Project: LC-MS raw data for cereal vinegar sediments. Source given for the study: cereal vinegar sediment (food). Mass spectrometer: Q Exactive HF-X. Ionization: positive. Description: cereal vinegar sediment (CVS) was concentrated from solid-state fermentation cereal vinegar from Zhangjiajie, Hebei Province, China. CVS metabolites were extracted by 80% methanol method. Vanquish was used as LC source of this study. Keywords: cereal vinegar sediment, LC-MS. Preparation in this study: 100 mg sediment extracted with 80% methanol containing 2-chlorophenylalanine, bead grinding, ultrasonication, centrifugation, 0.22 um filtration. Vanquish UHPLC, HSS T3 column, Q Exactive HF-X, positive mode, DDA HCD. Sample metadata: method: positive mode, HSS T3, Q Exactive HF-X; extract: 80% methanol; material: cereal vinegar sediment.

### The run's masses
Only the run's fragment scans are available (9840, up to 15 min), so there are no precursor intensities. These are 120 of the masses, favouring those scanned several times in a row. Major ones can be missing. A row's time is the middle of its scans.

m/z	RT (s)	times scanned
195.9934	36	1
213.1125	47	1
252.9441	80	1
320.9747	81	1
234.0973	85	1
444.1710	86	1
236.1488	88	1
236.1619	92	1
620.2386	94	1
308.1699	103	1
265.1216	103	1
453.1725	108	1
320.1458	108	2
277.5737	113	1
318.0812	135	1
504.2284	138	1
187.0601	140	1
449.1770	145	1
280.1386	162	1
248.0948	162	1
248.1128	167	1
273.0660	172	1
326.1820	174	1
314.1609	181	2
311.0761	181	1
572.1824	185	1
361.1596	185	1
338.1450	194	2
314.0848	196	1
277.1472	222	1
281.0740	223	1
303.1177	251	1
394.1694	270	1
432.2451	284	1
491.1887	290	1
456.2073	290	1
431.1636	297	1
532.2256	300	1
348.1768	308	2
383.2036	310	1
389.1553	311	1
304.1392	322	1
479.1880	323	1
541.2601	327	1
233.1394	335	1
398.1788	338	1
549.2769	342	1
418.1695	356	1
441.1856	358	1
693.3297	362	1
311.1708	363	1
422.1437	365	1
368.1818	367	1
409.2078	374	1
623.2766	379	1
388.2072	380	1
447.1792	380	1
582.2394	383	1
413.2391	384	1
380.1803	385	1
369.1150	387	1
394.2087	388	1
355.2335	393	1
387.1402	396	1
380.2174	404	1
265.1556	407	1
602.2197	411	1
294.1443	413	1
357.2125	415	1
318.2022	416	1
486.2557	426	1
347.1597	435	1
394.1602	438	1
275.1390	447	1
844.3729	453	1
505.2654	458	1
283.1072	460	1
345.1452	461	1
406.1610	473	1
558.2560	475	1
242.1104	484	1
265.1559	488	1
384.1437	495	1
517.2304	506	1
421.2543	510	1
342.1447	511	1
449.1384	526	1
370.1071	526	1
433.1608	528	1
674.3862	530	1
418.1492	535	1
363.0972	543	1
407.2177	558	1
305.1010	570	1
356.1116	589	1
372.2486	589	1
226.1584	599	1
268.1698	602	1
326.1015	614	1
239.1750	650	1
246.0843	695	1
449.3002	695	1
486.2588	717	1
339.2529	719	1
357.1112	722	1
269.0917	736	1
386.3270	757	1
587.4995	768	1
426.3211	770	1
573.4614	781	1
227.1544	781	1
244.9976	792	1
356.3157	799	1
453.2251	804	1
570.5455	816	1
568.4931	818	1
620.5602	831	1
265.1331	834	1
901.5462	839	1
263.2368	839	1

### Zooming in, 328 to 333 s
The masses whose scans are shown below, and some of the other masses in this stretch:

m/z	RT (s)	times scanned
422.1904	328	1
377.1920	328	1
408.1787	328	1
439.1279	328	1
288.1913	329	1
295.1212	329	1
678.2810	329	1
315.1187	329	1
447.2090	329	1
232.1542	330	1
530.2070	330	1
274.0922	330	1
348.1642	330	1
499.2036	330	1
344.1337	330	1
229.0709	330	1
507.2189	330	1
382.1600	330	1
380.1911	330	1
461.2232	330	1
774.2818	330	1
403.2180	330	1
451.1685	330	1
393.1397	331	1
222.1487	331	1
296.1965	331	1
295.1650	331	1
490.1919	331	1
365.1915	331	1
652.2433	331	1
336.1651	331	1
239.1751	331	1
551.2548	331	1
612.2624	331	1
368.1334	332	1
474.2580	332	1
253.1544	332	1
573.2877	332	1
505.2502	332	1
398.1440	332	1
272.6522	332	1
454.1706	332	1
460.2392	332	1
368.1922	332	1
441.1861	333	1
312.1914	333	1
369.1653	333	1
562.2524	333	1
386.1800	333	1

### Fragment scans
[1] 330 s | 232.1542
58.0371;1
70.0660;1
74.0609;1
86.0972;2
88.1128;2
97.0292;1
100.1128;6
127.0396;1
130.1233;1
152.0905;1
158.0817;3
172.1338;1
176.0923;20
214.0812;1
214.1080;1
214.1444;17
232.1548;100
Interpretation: The ion is C11H22NO4+. Estimated probability 0.99.
Annotated peaks:
m/z 232.1548 C11H22NO4+ precursor
m/z 214.1444 C11H20NO3+ (H2O lost)
m/z 176.0923 C7H14NO4+ (C4H8 lost)
m/z 172.1338 C9H18NO2+ (C2H4O2 lost)
m/z 158.0817 C7H12NO3+ (C4H10O lost)
m/z 130.1233 C7H16NO+
m/z 127.0396 C6H7O3+
m/z 100.1128 C6H14N+
m/z 97.0292 C5H5O2+
m/z 88.1128 C5H14N+
m/z 86.0972 C5H12N+
m/z 74.0609 C3H8NO+
m/z 70.0660 C4H8N+

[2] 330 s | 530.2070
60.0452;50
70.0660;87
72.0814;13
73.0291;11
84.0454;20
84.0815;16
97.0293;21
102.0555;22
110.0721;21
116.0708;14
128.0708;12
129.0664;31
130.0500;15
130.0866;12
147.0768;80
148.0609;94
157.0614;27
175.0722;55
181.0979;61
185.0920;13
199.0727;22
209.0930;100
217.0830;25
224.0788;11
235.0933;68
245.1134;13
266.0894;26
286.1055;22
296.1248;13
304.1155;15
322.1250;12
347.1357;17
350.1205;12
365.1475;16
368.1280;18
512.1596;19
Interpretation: C21H32N5O11+; most likely C21H31N5O11 as [M+H]+. No structure assigned. Estimated probability 0.96. Likely class: Polypeptides.
Annotated peaks:
m/z 365.1475 C16H21N4O6+
m/z 350.1205 C12H20N3O9+
m/z 322.1250 C11H20N3O8+
m/z 304.1155 C11H18N3O7+
m/z 296.1248 C13H18N3O5+
m/z 286.1055 C11H16N3O6+
m/z 266.0894 C10H12N5O4+
m/z 235.0933 C8H15N2O6+
m/z 224.0788 C8H10N5O3+
m/z 217.0830 C8H13N2O5+
m/z 209.0930 C10H13N2O3+
m/z 199.0727 C8H11N2O4+
m/z 185.0920 C8H13N2O3+
m/z 181.0979 C9H13N2O2+
m/z 175.0722 C6H11N2O4+
m/z 157.0614 C6H9N2O3+
m/z 148.0609 C5H10NO4+
m/z 147.0768 C5H11N2O3+
m/z 130.0866 C6H12NO2+
m/z 130.0500 C5H8NO3+
m/z 129.0664 C5H9N2O2+
m/z 128.0708 C6H10NO2+
m/z 116.0708 C5H10NO2+
m/z 110.0721 C5H8N3+
m/z 102.0555 C4H8NO2+
m/z 97.0293 C5H5O2+
m/z 84.0815 C5H10N+
m/z 84.0454 C4H6NO+
m/z 73.0291 C3H5O2+
m/z 72.0814 C4H10N+
m/z 70.0660 C4H8N+
m/z 60.0452 C2H6NO+

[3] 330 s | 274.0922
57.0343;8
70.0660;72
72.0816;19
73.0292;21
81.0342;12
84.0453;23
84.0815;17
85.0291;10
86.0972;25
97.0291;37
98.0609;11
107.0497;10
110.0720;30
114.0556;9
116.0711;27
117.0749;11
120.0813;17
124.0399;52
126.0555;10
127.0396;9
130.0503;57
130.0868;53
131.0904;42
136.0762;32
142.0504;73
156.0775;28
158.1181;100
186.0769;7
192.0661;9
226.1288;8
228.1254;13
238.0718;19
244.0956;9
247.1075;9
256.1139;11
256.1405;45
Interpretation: C11H16NO7+; most likely C11H15NO7 as [M+H]+. No structure assigned. Estimated probability 0.85.
Annotated peaks:
m/z 238.0718 C11H12NO5+ (2 H2O lost)
m/z 192.0661 C10H10NO3+
m/z 186.0769 C8H12NO4+ (C3H4O3 lost)
m/z 158.1181 C8H16NO2+
m/z 142.0504 C6H8NO3+
m/z 136.0762 C8H10NO+
m/z 130.0868 C6H12NO2+
m/z 130.0503 C5H8NO3+
m/z 127.0396 C6H7O3+
m/z 126.0555 C6H8NO2+
m/z 124.0399 C6H6NO2+
m/z 120.0813 C8H10N+
m/z 116.0711 C5H10NO2+
m/z 114.0556 C5H8NO2+
m/z 107.0497 C7H7O+
m/z 98.0609 C5H8NO+
m/z 97.0291 C5H5O2+
m/z 86.0972 C5H12N+
m/z 85.0291 C4H5O2+
m/z 84.0815 C5H10N+
m/z 84.0453 C4H6NO+
m/z 81.0342 C5H5O+
m/z 73.0292 C3H5O2+
m/z 72.0816 C4H10N+
m/z 70.0660 C4H8N+
m/z 57.0343 C3H5O+

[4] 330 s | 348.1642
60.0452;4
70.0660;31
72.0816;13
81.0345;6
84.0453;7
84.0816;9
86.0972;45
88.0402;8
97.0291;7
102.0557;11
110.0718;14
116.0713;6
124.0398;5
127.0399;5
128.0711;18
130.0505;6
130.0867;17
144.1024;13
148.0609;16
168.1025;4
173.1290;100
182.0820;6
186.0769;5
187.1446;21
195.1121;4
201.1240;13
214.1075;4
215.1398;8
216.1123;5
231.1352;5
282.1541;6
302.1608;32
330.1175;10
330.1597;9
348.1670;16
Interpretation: Best ion formula, uncertain: C15H26NO8+. Estimated probability 0.56.
Annotated peaks:
m/z 348.1670 C15H26NO8+ precursor
m/z 302.1608 C14H24NO6+ (CH2O2 lost)
m/z 214.1075 C10H16NO4+
m/z 186.0769 C8H12NO4+
m/z 182.0820 C9H12NO3+
m/z 168.1025 C9H14NO2+
m/z 148.0609 C5H10NO4+
m/z 144.1024 C7H14NO2+
m/z 130.0867 C6H12NO2+
m/z 130.0505 C5H8NO3+
m/z 128.0711 C6H10NO2+
m/z 127.0399 C6H7O3+
m/z 124.0398 C6H6NO2+
m/z 116.0713 C5H10NO2+
m/z 102.0557 C4H8NO2+
m/z 97.0291 C5H5O2+
m/z 88.0402 C3H6NO2+
m/z 86.0972 C5H12N+
m/z 84.0816 C5H10N+
m/z 84.0453 C4H6NO+
m/z 81.0345 C5H5O+
m/z 72.0816 C4H10N+
m/z 70.0660 C4H8N+
m/z 60.0452 C2H6NO+

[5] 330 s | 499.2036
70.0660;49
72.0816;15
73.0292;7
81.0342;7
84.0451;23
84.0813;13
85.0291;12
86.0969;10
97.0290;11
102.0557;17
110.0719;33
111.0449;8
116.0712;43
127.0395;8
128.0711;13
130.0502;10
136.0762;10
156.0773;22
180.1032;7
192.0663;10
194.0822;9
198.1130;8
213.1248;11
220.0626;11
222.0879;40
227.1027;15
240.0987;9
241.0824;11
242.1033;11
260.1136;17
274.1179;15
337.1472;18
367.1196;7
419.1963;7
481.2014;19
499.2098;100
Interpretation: Fragments with one fitting formula: 156.0773 C6H10N3O2+, 136.0762 C8H10NO+, 130.0502 C5H8NO3+, 128.0711 C6H10NO2+, 127.0395 C6H7O3+, 116.0712 C5H10NO2+, 111.0449 C6H7O2+, 110.0719 C5H8N3+, 102.0557 C4H8NO2+, 97.0290 C5H5O2+, 86.0969 C5H12N+, 85.0291 C4H5O2+, 84.0813 C5H10N+, 84.0451 C4H6NO+, 81.0342 C5H5O+, 73.0292 C3H5O2+, 72.0816 C4H10N+, 70.0660 C4H8N+. Tentative formulas, best first: C21H31N4O10+, score 0.14. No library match.

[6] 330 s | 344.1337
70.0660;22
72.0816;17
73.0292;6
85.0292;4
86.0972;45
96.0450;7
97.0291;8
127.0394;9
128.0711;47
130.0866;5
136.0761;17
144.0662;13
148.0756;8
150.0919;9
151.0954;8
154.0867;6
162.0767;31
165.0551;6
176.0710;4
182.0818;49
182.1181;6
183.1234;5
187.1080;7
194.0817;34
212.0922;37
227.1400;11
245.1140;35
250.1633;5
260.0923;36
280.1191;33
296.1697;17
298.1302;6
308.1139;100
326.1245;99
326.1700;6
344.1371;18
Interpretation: C15H22NO8+; most likely C15H21NO8 as [M+H]+. No structure assigned. Estimated probability 0.97.
Annotated peaks:
m/z 344.1371 C15H22NO8+ precursor
m/z 326.1245 C15H20NO7+ (H2O lost)
m/z 308.1139 C15H18NO6+ (2 H2O lost)
m/z 298.1302 C14H20NO6+ (CH2O2 lost)
m/z 280.1191 C14H18NO5+ (CH2O2 + H2O lost)
m/z 260.0923 C14H14NO4+
m/z 212.0922 C10H14NO4+
m/z 194.0817 C10H12NO3+
m/z 182.1181 C10H16NO2+
m/z 182.0818 C9H12NO3+
m/z 176.0710 C10H10NO2+
m/z 165.0551 C9H9O3+
m/z 162.0767 C6H12NO4+
m/z 154.0867 C8H12NO2+
m/z 150.0919 C9H12NO+
m/z 148.0756 C9H10NO+
m/z 144.0662 C6H10NO3+
m/z 136.0761 C8H10NO+
m/z 130.0866 C6H12NO2+
m/z 128.0711 C6H10NO2+
m/z 127.0394 C6H7O3+
m/z 97.0291 C5H5O2+
m/z 96.0450 C5H6NO+
m/z 86.0972 C5H12N+
m/z 85.0292 C4H5O2+
m/z 73.0292 C3H5O2+
m/z 72.0816 C4H10N+
m/z 70.0660 C4H8N+
Chance of each structure for C15H21NO8 [M+H]+:
N-(1-deoxy-fructopyranos-1-yl)-tyrosine betaine, O=C(O)C(Cc1ccc(O)cc1)NCC1(O)OCC(O)C(O)C1O, p=0.10
N-Fructosyl tyrosine, O=C(O)C(Cc1ccc(O)cc1)NCC1(O)OC(CO)C(O)C1O, p=0.09
O=CC(NC(Cc1ccc(O)cc1)C(=O)O)C(O)C(O)C(O)CO (in silico), p=0.08
O=C(O)C(Cc1ccc(O)cc1)NCC(=O)C(O)C(O)C(O)CO, p=0.08
O=C(O)C(Cc1ccc(O)cc1)NC1(CO)OC(CO)C(O)C1O, p=0.03
something else, p=0.62

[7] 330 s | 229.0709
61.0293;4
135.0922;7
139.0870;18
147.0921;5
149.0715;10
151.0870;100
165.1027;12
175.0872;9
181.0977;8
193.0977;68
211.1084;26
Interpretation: Fragments with one fitting formula: 151.0870 C8H11N2O+. Formula: undetermined. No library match.

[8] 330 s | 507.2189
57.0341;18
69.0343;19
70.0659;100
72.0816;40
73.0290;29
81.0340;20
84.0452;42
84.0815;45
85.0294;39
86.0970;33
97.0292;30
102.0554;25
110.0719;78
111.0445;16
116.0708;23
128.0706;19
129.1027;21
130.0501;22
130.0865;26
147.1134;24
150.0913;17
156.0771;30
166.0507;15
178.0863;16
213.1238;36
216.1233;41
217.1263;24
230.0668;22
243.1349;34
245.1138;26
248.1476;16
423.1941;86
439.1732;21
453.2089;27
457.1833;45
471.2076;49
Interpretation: Best ion formula, uncertain: C21H35N2O12+. Another ion of the same compound would help confirm this. Estimated probability 0.83.
Annotated peaks:
m/z 457.1833 C20H29N2O10+
m/z 453.2089 C18H33N2O11+ (C3H2O lost)
m/z 439.1732 C20H27N2O9+
m/z 245.1138 C10H17N2O5+
m/z 243.1349 C11H19N2O4+
m/z 230.0668 C9H12NO6+
m/z 216.1233 C10H18NO4+
m/z 213.1238 C10H17N2O3+
m/z 178.0863 C10H12NO2+
m/z 166.0507 C8H8NO3+
m/z 150.0913 C9H12NO+
m/z 147.1134 C6H15N2O2+
m/z 130.0865 C6H12NO2+
m/z 130.0501 C5H8NO3+
m/z 129.1027 C6H13N2O+
m/z 128.0706 C6H10NO2+
m/z 116.0708 C5H10NO2+
m/z 111.0445 C6H7O2+
m/z 102.0554 C4H8NO2+
m/z 97.0292 C5H5O2+
m/z 86.0970 C5H12N+
m/z 85.0294 C4H5O2+
m/z 84.0815 C5H10N+
m/z 84.0452 C4H6NO+
m/z 81.0340 C5H5O+
m/z 73.0290 C3H5O2+
m/z 72.0816 C4H10N+
m/z 70.0659 C4H8N+
m/z 69.0343 C4H5O+
m/z 57.0341 C3H5O+

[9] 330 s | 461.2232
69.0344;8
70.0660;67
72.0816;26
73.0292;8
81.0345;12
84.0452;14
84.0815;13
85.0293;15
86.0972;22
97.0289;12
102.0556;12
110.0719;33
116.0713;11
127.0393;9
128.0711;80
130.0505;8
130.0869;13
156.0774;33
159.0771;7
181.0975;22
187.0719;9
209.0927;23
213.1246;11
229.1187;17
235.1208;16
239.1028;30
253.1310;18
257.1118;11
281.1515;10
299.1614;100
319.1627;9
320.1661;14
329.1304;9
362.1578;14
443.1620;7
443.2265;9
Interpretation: Fragments with one fitting formula: 159.0771 C6H11N2O3+, 156.0774 C6H10N3O2+, 130.0869 C6H12NO2+, 130.0505 C5H8NO3+, 128.0711 C6H10NO2+, 127.0393 C6H7O3+, 116.0713 C5H10NO2+, 110.0719 C5H8N3+, 102.0556 C4H8NO2+, 97.0289 C5H5O2+, 86.0972 C5H12N+, 85.0293 C4H5O2+, 84.0815 C5H10N+, 84.0452 C4H6NO+, 73.0292 C3H5O2+, 72.0816 C4H10N+, 70.0660 C4H8N+. Formula: undetermined. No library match.

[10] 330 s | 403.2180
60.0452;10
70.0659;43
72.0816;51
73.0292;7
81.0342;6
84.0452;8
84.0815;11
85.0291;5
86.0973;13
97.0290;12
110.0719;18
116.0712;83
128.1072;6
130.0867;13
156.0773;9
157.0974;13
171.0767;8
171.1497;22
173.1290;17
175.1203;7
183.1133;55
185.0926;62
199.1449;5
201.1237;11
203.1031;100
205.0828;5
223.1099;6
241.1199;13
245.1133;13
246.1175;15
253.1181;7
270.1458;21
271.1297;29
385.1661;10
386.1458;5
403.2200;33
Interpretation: C17H31N4O7+; most likely C17H30N4O7 as [M+H]+. No structure assigned. Estimated probability 1.00. Likely class: Polypeptides.
Annotated peaks:
m/z 403.2200 C17H31N4O7+ precursor
m/z 271.1297 C12H19N2O5+
m/z 270.1458 C12H20N3O4+
m/z 241.1199 C11H17N2O4+
m/z 205.0828 C7H13N2O5+
m/z 203.1031 C8H15N2O4+
m/z 201.1237 C9H17N2O3+
m/z 199.1449 C10H19N2O2+
m/z 185.0926 C8H13N2O3+
m/z 183.1133 C9H15N2O2+
m/z 175.1203 C6H15N4O2+
m/z 173.1290 C8H17N2O2+
m/z 171.1497 C9H19N2O+
m/z 171.0767 C7H11N2O3+
m/z 157.0974 C7H13N2O2+
m/z 156.0773 C6H10N3O2+
m/z 130.0867 C6H12NO2+
m/z 128.1072 C7H14NO+
m/z 116.0712 C5H10NO2+
m/z 110.0719 C5H8N3+
m/z 97.0290 C5H5O2+
m/z 86.0973 C5H12N+
m/z 85.0291 C4H5O2+
m/z 84.0815 C5H10N+
m/z 84.0452 C4H6NO+
m/z 81.0342 C5H5O+
m/z 73.0292 C3H5O2+
m/z 72.0816 C4H10N+
m/z 70.0659 C4H8N+
m/z 60.0452 C2H6NO+

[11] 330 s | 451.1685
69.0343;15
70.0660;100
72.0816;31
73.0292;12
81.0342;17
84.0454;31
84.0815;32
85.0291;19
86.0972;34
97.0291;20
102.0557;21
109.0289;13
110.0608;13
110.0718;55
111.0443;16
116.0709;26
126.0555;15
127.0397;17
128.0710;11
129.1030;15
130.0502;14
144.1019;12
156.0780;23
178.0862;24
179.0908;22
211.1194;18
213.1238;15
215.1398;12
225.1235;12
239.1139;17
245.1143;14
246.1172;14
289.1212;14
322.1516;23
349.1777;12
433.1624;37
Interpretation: Fragments with one fitting formula: 130.0502 C5H8NO3+, 129.1030 C6H13N2O+, 128.0710 C6H10NO2+, 127.0397 C6H7O3+, 126.0555 C6H8NO2+, 116.0709 C5H10NO2+, 111.0443 C6H7O2+, 110.0718 C5H8N3+, 110.0608 C6H8NO+, 109.0289 C6H5O2+, 102.0557 C4H8NO2+, 97.0291 C5H5O2+, 86.0972 C5H12N+, 85.0291 C4H5O2+, 84.0815 C5H10N+, 81.0342 C5H5O+, 73.0292 C3H5O2+, 72.0816 C4H10N+, 70.0660 C4H8N+, 69.0343 C4H5O+. Formula: undetermined. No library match.

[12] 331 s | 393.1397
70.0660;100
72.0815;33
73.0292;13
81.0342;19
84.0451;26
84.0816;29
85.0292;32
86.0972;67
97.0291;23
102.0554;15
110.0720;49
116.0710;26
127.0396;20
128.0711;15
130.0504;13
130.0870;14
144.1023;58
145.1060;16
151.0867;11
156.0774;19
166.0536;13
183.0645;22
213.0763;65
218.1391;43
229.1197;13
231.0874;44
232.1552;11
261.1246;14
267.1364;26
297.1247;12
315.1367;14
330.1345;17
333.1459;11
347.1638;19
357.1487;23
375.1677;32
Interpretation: Precursor loses C6H10O5 to 231.0874. Fragments with one fitting formula: 156.0774 C6H10N3O2+, 144.1023 C7H14NO2+, 130.0870 C6H12NO2+, 130.0504 C5H8NO3+, 128.0711 C6H10NO2+, 127.0396 C6H7O3+, 116.0710 C5H10NO2+, 110.0720 C5H8N3+, 102.0554 C4H8NO2+, 97.0291 C5H5O2+, 86.0972 C5H12N+, 85.0292 C4H5O2+, 84.0816 C5H10N+, 84.0451 C4H6NO+, 81.0342 C5H5O+, 73.0292 C3H5O2+, 72.0815 C4H10N+, 70.0660 C4H8N+. Formula: undetermined. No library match.

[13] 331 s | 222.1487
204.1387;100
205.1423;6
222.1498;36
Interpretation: The ion is C13H20NO2+. Estimated probability 0.96.
Annotated peaks:
m/z 222.1498 C13H20NO2+ precursor
m/z 204.1387 C13H18NO+ (H2O lost)

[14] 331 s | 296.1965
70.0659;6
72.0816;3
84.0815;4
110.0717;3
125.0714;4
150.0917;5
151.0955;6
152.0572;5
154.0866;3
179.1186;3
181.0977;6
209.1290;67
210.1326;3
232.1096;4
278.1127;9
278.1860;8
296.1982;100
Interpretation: Best formula C15H25N3O3 as [M+H]+; not identified further.
Annotated peaks:
m/z 296.1982 C15H26N3O3+ precursor
m/z 209.1290 C11H17N2O2+ (C4H9NO lost)
m/z 181.0977 C9H13N2O2+
m/z 179.1186 C10H15N2O+
m/z 154.0866 C8H12NO2+
m/z 150.0917 C9H12NO+
m/z 125.0714 C6H9N2O+
m/z 110.0717 C5H8N3+
m/z 84.0815 C5H10N+
m/z 72.0816 C4H10N+
m/z 70.0659 C4H8N+

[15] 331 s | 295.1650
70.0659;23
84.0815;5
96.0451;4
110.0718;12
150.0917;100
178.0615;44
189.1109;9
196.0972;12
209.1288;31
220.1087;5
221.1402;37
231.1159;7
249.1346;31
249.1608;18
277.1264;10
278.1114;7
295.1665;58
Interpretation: Best ion formula, uncertain: C15H23N2O4+. Estimated probability 0.81. Likely class: Carboxylic acids and derivatives. May be an in-source fragment.
Annotated peaks:
m/z 295.1665 C15H23N2O4+ precursor
m/z 249.1608 C14H21N2O2+ (CH2O2 lost)
m/z 209.1288 C11H17N2O2+ (C4H6O2 lost)
m/z 196.0972 C10H14NO3+ (C5H9NO lost)
m/z 150.0917 C9H12NO+
m/z 96.0451 C5H6NO+
m/z 84.0815 C5H10N+
m/z 70.0659 C4H8N+

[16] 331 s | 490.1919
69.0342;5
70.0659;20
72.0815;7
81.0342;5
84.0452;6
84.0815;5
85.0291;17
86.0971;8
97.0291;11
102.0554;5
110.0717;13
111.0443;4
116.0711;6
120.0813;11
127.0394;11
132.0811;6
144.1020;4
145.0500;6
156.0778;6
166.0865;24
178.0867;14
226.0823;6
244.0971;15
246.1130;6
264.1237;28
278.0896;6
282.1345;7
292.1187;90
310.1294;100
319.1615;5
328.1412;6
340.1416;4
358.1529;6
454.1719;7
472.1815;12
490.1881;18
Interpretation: C21H32NO12+; most likely C21H31NO12 as [M+H]+. No structure assigned. Estimated probability 0.95.
Annotated peaks:
m/z 454.1719 C21H28NO10+ (2 H2O lost)
m/z 340.1416 C16H22NO7+
m/z 328.1412 C15H22NO7+
m/z 310.1294 C15H20NO6+
m/z 292.1187 C15H18NO5+
m/z 282.1345 C14H20NO5+
m/z 264.1237 C14H18NO4+
m/z 246.1130 C14H16NO3+
m/z 244.0971 C14H14NO3+
m/z 178.0867 C10H12NO2+
m/z 166.0865 C9H12NO2+
m/z 145.0500 C6H9O4+
m/z 144.1020 C7H14NO2+
m/z 132.0811 C9H10N+
m/z 127.0394 C6H7O3+
m/z 120.0813 C8H10N+
m/z 116.0711 C5H10NO2+
m/z 111.0443 C6H7O2+
m/z 102.0554 C4H8NO2+
m/z 97.0291 C5H5O2+
m/z 86.0971 C5H12N+
m/z 85.0291 C4H5O2+
m/z 84.0815 C5H10N+
m/z 84.0452 C4H6NO+
m/z 81.0342 C5H5O+
m/z 72.0815 C4H10N+
m/z 70.0659 C4H8N+
m/z 69.0342 C4H5O+
Chance of each structure for C21H31NO12 [M+H]+:
O=C(O)C(Cc1ccccc1)NCC1(O)OCC(O)C(OC2OC(CO)C(O)C(O)C2O)C1O, p=0.19
O=C(O)C(Cc1ccccc1)NCC1(O)OC(CO)C(OC2OC(CO)C(O)C(O)C2O)C1O (in silico), p=0.05
something else, p=0.76

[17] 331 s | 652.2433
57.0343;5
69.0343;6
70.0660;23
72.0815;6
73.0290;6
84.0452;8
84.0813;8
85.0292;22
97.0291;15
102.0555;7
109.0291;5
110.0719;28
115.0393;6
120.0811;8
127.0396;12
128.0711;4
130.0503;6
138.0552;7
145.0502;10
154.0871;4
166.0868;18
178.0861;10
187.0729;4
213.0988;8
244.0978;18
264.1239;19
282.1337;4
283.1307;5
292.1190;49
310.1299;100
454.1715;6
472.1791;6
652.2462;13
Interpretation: Best ion formula, uncertain: C27H42NO17+. Estimated probability 0.54.
Annotated peaks:
m/z 652.2462 C27H42NO17+ precursor
m/z 454.1715 C21H28NO10+
m/z 310.1299 C15H20NO6+
m/z 292.1190 C15H18NO5+
m/z 264.1239 C14H18NO4+
m/z 244.0978 C14H14NO3+
m/z 213.0988 C7H17O7+
m/z 178.0861 C10H12NO2+
m/z 166.0868 C9H12NO2+
m/z 154.0871 C8H12NO2+
m/z 145.0502 C6H9O4+
m/z 138.0552 C7H8NO2+
m/z 130.0503 C5H8NO3+
m/z 128.0711 C6H10NO2+
m/z 127.0396 C6H7O3+
m/z 120.0811 C8H10N+
m/z 115.0393 C5H7O3+
m/z 109.0291 C6H5O2+
m/z 102.0555 C4H8NO2+
m/z 97.0291 C5H5O2+
m/z 85.0292 C4H5O2+
m/z 84.0813 C5H10N+
m/z 84.0452 C4H6NO+
m/z 73.0290 C3H5O2+
m/z 72.0815 C4H10N+
m/z 70.0660 C4H8N+
m/z 69.0343 C4H5O+
m/z 57.0343 C3H5O+

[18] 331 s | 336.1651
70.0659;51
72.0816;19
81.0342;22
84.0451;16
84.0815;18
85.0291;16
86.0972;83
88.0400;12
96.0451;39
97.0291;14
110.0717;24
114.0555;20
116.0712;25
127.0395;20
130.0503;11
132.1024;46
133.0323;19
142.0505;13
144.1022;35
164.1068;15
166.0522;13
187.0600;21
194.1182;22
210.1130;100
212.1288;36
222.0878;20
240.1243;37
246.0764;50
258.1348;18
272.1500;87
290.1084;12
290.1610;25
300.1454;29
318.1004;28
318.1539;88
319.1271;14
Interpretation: C14H26NO8+; most likely C14H25NO8 as [M+H]+. No structure assigned. Estimated probability 1.00.
Annotated peaks:
m/z 300.1454 C14H22NO6+ (2 H2O lost)
m/z 290.1610 C13H24NO6+ (CH2O2 lost)
m/z 272.1500 C13H22NO5+ (CH2O2 + H2O lost)
m/z 258.1348 C12H20NO5+ (C2H6O3 lost)
m/z 240.1243 C12H18NO4+
m/z 212.1288 C11H18NO3+
m/z 210.1130 C11H16NO3+
m/z 194.1182 C11H16NO2+
m/z 187.0600 C8H11O5+
m/z 164.1068 C10H14NO+
m/z 144.1022 C7H14NO2+
m/z 142.0505 C6H8NO3+
m/z 132.1024 C6H14NO2+
m/z 130.0503 C5H8NO3+
m/z 127.0395 C6H7O3+
m/z 116.0712 C5H10NO2+
m/z 114.0555 C5H8NO2+
m/z 97.0291 C5H5O2+
m/z 96.0451 C5H6NO+
m/z 88.0400 C3H6NO2+
m/z 86.0972 C5H12N+
m/z 85.0291 C4H5O2+
m/z 84.0815 C5H10N+
m/z 84.0451 C4H6NO+
m/z 81.0342 C5H5O+
m/z 72.0816 C4H10N+
m/z 70.0659 C4H8N+

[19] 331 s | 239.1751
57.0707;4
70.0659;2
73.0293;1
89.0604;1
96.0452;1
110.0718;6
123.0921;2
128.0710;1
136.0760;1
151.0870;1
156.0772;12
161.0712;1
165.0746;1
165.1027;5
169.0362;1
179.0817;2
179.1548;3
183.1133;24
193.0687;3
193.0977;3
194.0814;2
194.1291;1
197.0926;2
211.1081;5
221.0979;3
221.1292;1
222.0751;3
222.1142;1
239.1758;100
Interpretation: Best ion formula, uncertain: C13H23N2O2+. Another ion of the same compound would help confirm this. Estimated probability 0.81.
Annotated peaks:
m/z 239.1758 C13H23N2O2+ precursor
m/z 183.1133 C9H15N2O2+ (C4H8 lost)
m/z 179.1548 C11H19N2+ (C2H4O2 lost)
m/z 165.1027 C9H13N2O+ (C4H10O lost)
m/z 151.0870 C8H11N2O+ (C5H12O lost)
m/z 136.0760 C8H10NO+
m/z 128.0710 C6H10NO2+
m/z 123.0921 C7H11N2+
m/z 96.0452 C5H6NO+
m/z 73.0293 C3H5O2+
m/z 70.0659 C4H8N+
m/z 57.0707 C4H9+

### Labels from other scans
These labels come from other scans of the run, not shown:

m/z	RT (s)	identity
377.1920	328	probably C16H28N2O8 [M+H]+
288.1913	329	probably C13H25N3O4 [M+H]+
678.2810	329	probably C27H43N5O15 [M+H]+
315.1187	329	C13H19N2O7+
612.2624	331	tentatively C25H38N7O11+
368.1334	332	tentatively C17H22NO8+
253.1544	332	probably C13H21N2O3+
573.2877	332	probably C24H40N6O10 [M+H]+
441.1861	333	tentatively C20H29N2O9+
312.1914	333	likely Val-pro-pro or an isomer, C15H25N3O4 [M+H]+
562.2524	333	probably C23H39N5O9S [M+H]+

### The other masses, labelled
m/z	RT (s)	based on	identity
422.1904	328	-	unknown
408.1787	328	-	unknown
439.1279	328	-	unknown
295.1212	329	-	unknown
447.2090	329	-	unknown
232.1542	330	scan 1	C11H22NO4+
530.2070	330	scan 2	probably C21H31N5O11 [M+H]+
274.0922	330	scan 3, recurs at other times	probably C11H15NO7 [M+H]+ (perhaps background, or a peak's tail)
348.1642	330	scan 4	tentatively C15H26NO8+
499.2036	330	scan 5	unknown
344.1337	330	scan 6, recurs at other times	probably C15H21NO8 [M+H]+ (perhaps background, or a peak's tail)
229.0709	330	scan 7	unknown
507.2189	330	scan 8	tentatively C21H35N2O12+
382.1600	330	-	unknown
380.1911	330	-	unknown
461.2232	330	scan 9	unknown
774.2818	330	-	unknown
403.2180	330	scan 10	probably C17H30N4O7 [M+H]+
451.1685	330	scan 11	unknown
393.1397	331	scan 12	unknown
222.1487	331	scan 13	C13H20NO2+
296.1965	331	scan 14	probably C15H25N3O3 [M+H]+
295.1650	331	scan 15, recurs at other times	tentatively C15H23N2O4+ (perhaps background, or a peak's tail)
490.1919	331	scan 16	probably C21H31NO12 [M+H]+
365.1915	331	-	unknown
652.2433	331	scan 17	tentatively C27H42NO17+
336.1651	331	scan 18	probably C14H25NO8 [M+H]+
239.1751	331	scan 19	tentatively C13H23N2O2+
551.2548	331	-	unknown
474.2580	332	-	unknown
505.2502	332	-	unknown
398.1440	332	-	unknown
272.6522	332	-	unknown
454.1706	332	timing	probably [M+H-2H2O]+ of the molecule that gives 490.1919 (C21H31NO12)
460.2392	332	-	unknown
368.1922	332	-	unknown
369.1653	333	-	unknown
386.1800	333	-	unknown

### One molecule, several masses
- At 331 s, 2 masses probably come from one molecule, C21H31NO12: 490.1919 [M+H]+ and 454.1706 [M+H-2H2O]+.